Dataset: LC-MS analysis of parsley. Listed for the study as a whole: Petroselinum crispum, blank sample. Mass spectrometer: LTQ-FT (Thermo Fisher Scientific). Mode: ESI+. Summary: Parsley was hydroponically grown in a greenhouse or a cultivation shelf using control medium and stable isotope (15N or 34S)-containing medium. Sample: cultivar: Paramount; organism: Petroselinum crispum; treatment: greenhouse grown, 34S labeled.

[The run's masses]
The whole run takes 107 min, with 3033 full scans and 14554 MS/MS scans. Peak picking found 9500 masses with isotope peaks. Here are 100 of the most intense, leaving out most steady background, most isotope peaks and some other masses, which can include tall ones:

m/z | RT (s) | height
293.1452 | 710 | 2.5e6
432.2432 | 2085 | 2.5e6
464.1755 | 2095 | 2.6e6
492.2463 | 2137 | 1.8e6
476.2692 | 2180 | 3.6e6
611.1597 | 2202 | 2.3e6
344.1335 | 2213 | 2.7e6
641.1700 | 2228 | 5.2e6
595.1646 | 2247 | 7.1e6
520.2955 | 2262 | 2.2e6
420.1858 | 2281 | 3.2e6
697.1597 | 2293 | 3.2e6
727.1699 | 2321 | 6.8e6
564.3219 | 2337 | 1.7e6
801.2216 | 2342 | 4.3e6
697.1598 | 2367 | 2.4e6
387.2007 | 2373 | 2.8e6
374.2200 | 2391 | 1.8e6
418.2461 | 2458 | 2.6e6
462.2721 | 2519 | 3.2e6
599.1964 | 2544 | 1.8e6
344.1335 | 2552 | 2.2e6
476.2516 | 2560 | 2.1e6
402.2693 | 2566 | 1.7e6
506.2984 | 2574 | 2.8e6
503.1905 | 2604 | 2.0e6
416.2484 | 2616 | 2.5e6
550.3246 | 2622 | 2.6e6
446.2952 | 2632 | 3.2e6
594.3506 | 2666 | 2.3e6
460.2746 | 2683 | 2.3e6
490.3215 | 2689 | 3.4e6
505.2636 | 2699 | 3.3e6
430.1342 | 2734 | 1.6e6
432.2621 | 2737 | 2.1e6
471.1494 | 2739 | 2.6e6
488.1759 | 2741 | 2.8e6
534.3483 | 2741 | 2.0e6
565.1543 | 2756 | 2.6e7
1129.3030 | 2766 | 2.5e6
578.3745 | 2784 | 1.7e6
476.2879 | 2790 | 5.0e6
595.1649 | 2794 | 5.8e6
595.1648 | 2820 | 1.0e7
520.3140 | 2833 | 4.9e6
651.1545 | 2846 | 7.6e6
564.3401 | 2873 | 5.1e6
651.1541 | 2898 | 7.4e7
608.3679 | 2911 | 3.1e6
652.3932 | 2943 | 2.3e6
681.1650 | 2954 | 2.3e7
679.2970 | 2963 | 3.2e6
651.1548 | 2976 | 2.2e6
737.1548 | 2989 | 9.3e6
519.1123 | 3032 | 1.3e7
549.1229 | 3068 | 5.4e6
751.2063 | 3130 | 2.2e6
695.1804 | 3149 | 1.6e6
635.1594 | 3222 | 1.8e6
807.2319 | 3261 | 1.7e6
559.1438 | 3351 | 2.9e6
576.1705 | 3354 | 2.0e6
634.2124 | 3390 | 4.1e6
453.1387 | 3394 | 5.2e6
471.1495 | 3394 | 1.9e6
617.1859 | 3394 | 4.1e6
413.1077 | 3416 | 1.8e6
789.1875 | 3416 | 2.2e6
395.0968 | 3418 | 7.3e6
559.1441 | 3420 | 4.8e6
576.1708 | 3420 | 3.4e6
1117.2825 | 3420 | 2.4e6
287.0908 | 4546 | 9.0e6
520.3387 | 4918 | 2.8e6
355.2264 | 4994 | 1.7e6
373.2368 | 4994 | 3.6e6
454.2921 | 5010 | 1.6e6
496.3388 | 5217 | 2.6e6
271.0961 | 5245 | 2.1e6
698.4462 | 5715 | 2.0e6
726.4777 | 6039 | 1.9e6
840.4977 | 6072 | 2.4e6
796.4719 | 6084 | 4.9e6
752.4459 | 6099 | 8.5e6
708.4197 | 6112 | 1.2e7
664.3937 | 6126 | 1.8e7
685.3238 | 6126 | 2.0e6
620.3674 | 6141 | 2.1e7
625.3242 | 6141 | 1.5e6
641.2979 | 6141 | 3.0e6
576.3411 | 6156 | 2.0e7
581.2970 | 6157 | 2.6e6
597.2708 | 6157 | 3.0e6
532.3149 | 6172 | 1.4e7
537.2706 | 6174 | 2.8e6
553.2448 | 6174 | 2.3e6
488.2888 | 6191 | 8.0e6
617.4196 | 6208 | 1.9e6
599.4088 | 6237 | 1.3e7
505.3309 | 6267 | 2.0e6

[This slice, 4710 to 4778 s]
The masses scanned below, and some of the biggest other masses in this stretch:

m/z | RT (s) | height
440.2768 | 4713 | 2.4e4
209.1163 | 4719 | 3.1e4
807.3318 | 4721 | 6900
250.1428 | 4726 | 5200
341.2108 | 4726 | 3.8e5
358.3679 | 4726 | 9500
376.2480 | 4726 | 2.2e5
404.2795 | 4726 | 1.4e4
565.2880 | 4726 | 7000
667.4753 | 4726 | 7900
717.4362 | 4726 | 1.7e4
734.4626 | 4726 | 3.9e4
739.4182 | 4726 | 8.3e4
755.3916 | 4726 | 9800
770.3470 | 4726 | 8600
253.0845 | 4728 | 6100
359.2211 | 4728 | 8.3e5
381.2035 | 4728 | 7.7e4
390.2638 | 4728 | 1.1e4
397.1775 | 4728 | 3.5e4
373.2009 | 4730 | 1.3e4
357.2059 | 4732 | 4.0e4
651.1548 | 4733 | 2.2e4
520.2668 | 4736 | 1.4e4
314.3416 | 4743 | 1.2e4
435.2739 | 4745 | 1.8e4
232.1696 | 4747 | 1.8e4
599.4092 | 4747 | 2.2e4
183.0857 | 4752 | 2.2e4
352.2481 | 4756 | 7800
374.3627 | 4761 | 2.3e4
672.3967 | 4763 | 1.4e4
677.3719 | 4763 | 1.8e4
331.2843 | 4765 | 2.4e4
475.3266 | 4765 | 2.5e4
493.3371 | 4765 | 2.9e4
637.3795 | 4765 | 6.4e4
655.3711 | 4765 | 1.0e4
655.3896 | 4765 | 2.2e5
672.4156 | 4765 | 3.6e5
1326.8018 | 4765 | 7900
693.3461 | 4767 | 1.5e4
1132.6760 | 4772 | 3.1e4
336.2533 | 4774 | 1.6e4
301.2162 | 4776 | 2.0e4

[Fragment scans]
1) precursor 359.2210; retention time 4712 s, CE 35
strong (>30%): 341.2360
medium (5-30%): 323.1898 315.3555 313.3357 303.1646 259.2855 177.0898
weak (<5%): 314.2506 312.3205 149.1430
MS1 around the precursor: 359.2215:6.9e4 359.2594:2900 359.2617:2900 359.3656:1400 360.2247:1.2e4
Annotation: Ion formula C22H31O4+; adduct and structure open. This scan alone may not settle the call. Much of the strong signal is not assigned to this ion.

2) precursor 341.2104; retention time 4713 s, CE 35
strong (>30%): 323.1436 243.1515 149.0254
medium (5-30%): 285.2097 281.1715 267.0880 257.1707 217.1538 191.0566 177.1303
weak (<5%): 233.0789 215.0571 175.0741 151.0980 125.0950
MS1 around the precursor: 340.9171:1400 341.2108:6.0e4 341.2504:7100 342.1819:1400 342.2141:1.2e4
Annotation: Ion formula C22H29O3+; adduct and structure open. This scan alone may not settle the call. Much of the strong signal is not assigned to this ion.

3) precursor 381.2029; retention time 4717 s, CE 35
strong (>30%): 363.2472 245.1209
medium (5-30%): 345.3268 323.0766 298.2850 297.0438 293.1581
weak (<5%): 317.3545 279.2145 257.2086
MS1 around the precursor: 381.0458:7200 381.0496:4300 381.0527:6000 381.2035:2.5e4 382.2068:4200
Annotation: Elutes with scan 1, and the two masses fit one molecule, C22H30O4, as [M+H]+ there and [M+Na]+ here. So this ion is probably C22H30NaO4+.

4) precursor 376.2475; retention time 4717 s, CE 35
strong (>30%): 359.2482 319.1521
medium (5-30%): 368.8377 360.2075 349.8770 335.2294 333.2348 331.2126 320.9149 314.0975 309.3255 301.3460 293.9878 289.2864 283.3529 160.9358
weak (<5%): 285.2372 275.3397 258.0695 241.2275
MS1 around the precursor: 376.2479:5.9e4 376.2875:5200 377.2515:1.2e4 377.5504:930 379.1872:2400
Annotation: Best ion formula, uncertain: C22H34NO4+.

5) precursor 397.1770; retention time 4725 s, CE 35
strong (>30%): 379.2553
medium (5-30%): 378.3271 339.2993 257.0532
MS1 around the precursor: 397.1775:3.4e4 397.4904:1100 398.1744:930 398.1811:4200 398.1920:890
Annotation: This mass peaks at the same time as that of scan 1, and together they fit one molecule, C22H30O4, as [M+H]+ there and [M+K]+ here. So this ion is probably C22H30KO4+.

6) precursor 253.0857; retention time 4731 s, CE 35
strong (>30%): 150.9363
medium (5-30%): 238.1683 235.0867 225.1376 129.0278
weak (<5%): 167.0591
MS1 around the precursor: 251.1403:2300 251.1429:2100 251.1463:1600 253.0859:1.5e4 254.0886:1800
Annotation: Ion formula C16H13O3+; adduct and structure open. This scan alone may not settle the call. Much of the strong signal is not assigned to this ion.

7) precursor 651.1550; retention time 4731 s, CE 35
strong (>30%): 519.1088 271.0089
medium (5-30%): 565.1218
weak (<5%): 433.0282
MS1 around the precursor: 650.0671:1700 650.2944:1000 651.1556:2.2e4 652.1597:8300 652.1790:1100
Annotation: Ion formula C29H31O17+; adduct and structure open. This scan alone may not settle the call. (p = 0.98).
Peak formulas, by exact mass: 271.0089 C10H7O9+

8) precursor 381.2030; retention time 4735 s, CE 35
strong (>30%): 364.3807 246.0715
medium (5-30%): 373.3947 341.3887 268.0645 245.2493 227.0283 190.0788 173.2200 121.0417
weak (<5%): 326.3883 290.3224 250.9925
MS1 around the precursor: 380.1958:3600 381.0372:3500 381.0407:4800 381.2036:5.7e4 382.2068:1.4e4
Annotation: This mass peaks at the same time as that of scan 1, and together they fit one molecule, C22H30O4, as [M+H]+ there and [M+Na]+ here. The ion is then C22H30NaO4+.

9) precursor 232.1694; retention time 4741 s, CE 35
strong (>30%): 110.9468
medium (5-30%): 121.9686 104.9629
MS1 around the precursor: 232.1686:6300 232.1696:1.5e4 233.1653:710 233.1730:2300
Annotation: Best ion formula, uncertain: C15H22NO+. Much of the strong signal is not assigned to this ion.

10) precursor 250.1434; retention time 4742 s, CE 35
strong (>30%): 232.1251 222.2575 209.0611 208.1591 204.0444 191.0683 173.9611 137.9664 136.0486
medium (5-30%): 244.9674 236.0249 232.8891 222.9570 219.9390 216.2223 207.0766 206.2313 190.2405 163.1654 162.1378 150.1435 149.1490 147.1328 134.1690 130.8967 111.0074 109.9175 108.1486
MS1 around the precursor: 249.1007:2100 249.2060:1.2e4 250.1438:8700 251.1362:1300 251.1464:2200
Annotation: Best ion formula, uncertain: C14H20NO3+. This ion alone may not settle the call. Much of the strong signal is not assigned to this ion.

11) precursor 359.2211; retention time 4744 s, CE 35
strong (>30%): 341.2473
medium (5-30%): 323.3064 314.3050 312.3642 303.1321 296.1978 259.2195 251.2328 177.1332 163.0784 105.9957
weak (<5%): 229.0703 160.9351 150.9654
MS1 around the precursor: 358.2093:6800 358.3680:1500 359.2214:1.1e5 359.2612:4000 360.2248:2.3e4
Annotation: Ion formula C22H31O4+; adduct and structure open. This scan alone may not settle the call. Much of the strong signal is not assigned to this ion.

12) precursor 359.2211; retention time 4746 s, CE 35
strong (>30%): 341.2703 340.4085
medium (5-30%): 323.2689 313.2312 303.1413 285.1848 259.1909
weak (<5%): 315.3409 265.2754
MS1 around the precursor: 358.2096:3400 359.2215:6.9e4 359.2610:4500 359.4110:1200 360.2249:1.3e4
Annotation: Ion formula C22H31O4+; adduct and structure open. This scan alone may not settle the call. Much of the strong signal is not assigned to this ion.

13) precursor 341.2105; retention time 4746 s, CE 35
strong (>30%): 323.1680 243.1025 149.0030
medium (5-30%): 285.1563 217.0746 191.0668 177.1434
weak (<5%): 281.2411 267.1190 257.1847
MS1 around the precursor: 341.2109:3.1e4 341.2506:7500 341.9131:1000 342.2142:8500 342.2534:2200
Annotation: Ion formula C22H29O3+; adduct and structure open. This scan alone may not settle the call. Much of the strong signal is not assigned to this ion.

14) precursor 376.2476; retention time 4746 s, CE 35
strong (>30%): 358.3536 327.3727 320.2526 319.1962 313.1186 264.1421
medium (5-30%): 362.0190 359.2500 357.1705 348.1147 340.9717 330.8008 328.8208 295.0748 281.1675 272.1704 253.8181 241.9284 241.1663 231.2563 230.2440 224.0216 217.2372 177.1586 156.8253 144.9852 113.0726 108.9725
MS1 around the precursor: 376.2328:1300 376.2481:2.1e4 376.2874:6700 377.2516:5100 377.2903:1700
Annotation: Best ion formula, uncertain: C22H34NO4+. This scan alone may not settle the call. Much of the strong signal is not assigned to this ion.

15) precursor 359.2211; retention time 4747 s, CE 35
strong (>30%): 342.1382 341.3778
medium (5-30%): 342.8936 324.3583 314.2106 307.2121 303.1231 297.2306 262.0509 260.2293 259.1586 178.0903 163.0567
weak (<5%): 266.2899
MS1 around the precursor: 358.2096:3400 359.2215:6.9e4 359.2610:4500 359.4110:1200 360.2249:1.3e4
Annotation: Ion formula C22H31O4+; adduct and structure open. This scan alone may not settle the call. Much of the strong signal is not assigned to this ion.

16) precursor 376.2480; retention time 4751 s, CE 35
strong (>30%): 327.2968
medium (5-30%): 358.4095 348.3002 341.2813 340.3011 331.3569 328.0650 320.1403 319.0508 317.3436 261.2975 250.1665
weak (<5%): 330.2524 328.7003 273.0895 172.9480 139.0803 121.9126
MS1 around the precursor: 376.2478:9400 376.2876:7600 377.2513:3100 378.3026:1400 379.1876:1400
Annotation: Best ion formula, uncertain: C22H34NO4+. Much of the strong signal is not assigned to this ion.

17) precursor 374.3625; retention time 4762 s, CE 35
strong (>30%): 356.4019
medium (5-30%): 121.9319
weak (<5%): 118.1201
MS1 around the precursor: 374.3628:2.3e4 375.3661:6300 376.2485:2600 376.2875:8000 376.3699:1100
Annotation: Best ion formula, uncertain: C22H48NO3+. This scan alone may not settle the call. Much of the strong signal is not assigned to this ion.

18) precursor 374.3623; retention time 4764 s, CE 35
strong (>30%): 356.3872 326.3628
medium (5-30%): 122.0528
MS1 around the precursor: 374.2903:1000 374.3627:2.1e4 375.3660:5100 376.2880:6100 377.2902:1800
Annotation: Best ion formula, uncertain: C22H48NO3+. This scan alone may not settle the call.

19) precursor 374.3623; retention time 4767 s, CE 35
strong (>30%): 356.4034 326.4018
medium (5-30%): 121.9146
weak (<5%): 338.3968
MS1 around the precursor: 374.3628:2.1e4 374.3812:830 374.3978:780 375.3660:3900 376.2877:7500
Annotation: Best ion formula, uncertain: C22H48NO3+. This scan alone may not settle the call. Much of the strong signal is not assigned to this ion.

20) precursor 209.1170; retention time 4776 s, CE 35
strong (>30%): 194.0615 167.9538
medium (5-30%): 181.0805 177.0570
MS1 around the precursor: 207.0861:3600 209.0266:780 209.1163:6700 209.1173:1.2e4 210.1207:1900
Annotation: Best ion formula, uncertain: C12H17O3+. Much of the strong signal is not assigned to this ion.

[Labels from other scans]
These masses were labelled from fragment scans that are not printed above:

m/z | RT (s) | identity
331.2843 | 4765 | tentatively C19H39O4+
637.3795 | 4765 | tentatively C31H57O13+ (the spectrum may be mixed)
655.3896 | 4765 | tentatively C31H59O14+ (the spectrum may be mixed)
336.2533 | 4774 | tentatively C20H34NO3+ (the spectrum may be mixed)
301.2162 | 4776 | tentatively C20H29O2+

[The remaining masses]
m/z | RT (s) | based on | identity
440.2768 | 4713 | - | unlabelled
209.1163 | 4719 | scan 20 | tentatively C12H17O3+ (the spectrum may be mixed)
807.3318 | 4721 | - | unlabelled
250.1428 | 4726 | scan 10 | tentatively C14H20NO3+ (the spectrum may be mixed)
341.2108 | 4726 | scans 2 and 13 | probably C22H29O3+ (the spectrum may be mixed)
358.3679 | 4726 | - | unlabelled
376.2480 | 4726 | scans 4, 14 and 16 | tentatively C22H34NO4+
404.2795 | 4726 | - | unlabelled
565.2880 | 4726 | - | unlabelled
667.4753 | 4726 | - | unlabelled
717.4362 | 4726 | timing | probably [2M+H]+ of the molecule that gives 359.2211 (C22H30O4)
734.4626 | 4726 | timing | probably [2M+NH4]+ of the molecule that gives 359.2211 (C22H30O4)
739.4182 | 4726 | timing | probably [2M+Na]+ of the molecule that gives 359.2211 (C22H30O4)
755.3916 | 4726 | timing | probably [2M+K]+ of the molecule that gives 359.2211 (C22H30O4)
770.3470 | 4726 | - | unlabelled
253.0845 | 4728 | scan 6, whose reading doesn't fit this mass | unlabelled
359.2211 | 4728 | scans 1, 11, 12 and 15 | probably C22H31O4+ (the spectrum may be mixed), which with 381.2035, 397.1775, 717.4362, 739.4182, 734.4626 and 755.3916 fits [M+H]+ of C22H30O4
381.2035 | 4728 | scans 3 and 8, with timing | probably [M+Na]+ of the molecule that gives 359.2211 (C22H30O4)
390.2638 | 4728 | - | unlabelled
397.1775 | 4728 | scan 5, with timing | probably [M+K]+ of the molecule that gives 359.2211 (C22H30O4)
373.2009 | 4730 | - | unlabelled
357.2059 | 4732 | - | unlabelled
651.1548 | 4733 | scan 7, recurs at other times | probably C29H31O17+ (perhaps background, or a peak's tail)
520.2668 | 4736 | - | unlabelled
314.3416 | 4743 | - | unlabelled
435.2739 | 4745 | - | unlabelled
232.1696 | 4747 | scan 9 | tentatively C15H22NO+ (the spectrum may be mixed)
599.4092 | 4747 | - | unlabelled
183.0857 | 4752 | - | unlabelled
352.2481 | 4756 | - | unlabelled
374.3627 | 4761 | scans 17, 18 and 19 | tentatively C22H48NO3+ (the spectrum may be mixed)
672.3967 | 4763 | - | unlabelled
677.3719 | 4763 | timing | probably [M+Na]+ of the molecule that gives 655.3896 (tentatively C31H58O14)
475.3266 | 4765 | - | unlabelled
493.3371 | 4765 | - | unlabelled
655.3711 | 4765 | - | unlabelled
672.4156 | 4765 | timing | probably [M+NH4]+ of the molecule that gives 655.3896 (tentatively C31H58O14)
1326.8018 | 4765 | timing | probably [2M+NH4]+ of the molecule that gives 655.3896 (tentatively C31H58O14)
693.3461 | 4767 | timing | probably [M+K]+ of the molecule that gives 655.3896 (tentatively C31H58O14)
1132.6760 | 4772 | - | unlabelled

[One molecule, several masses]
- At 4728 s, 7 masses probably come from one molecule, C22H30O4: 359.2211 [M+H]+, 381.2035 [M+Na]+, 397.1775 [M+K]+, 717.4362 [2M+H]+, 739.4182 [2M+Na]+, 734.4626 [2M+NH4]+ and 755.3916 [2M+K]+.
- At 4765 s, 5 masses probably come from one molecule, C31H58O14: 655.3896 [M+H]+, 677.3719 [M+Na]+, 672.4156 [M+NH4]+, 693.3461 [M+K]+ and 1326.8018 [2M+NH4]+.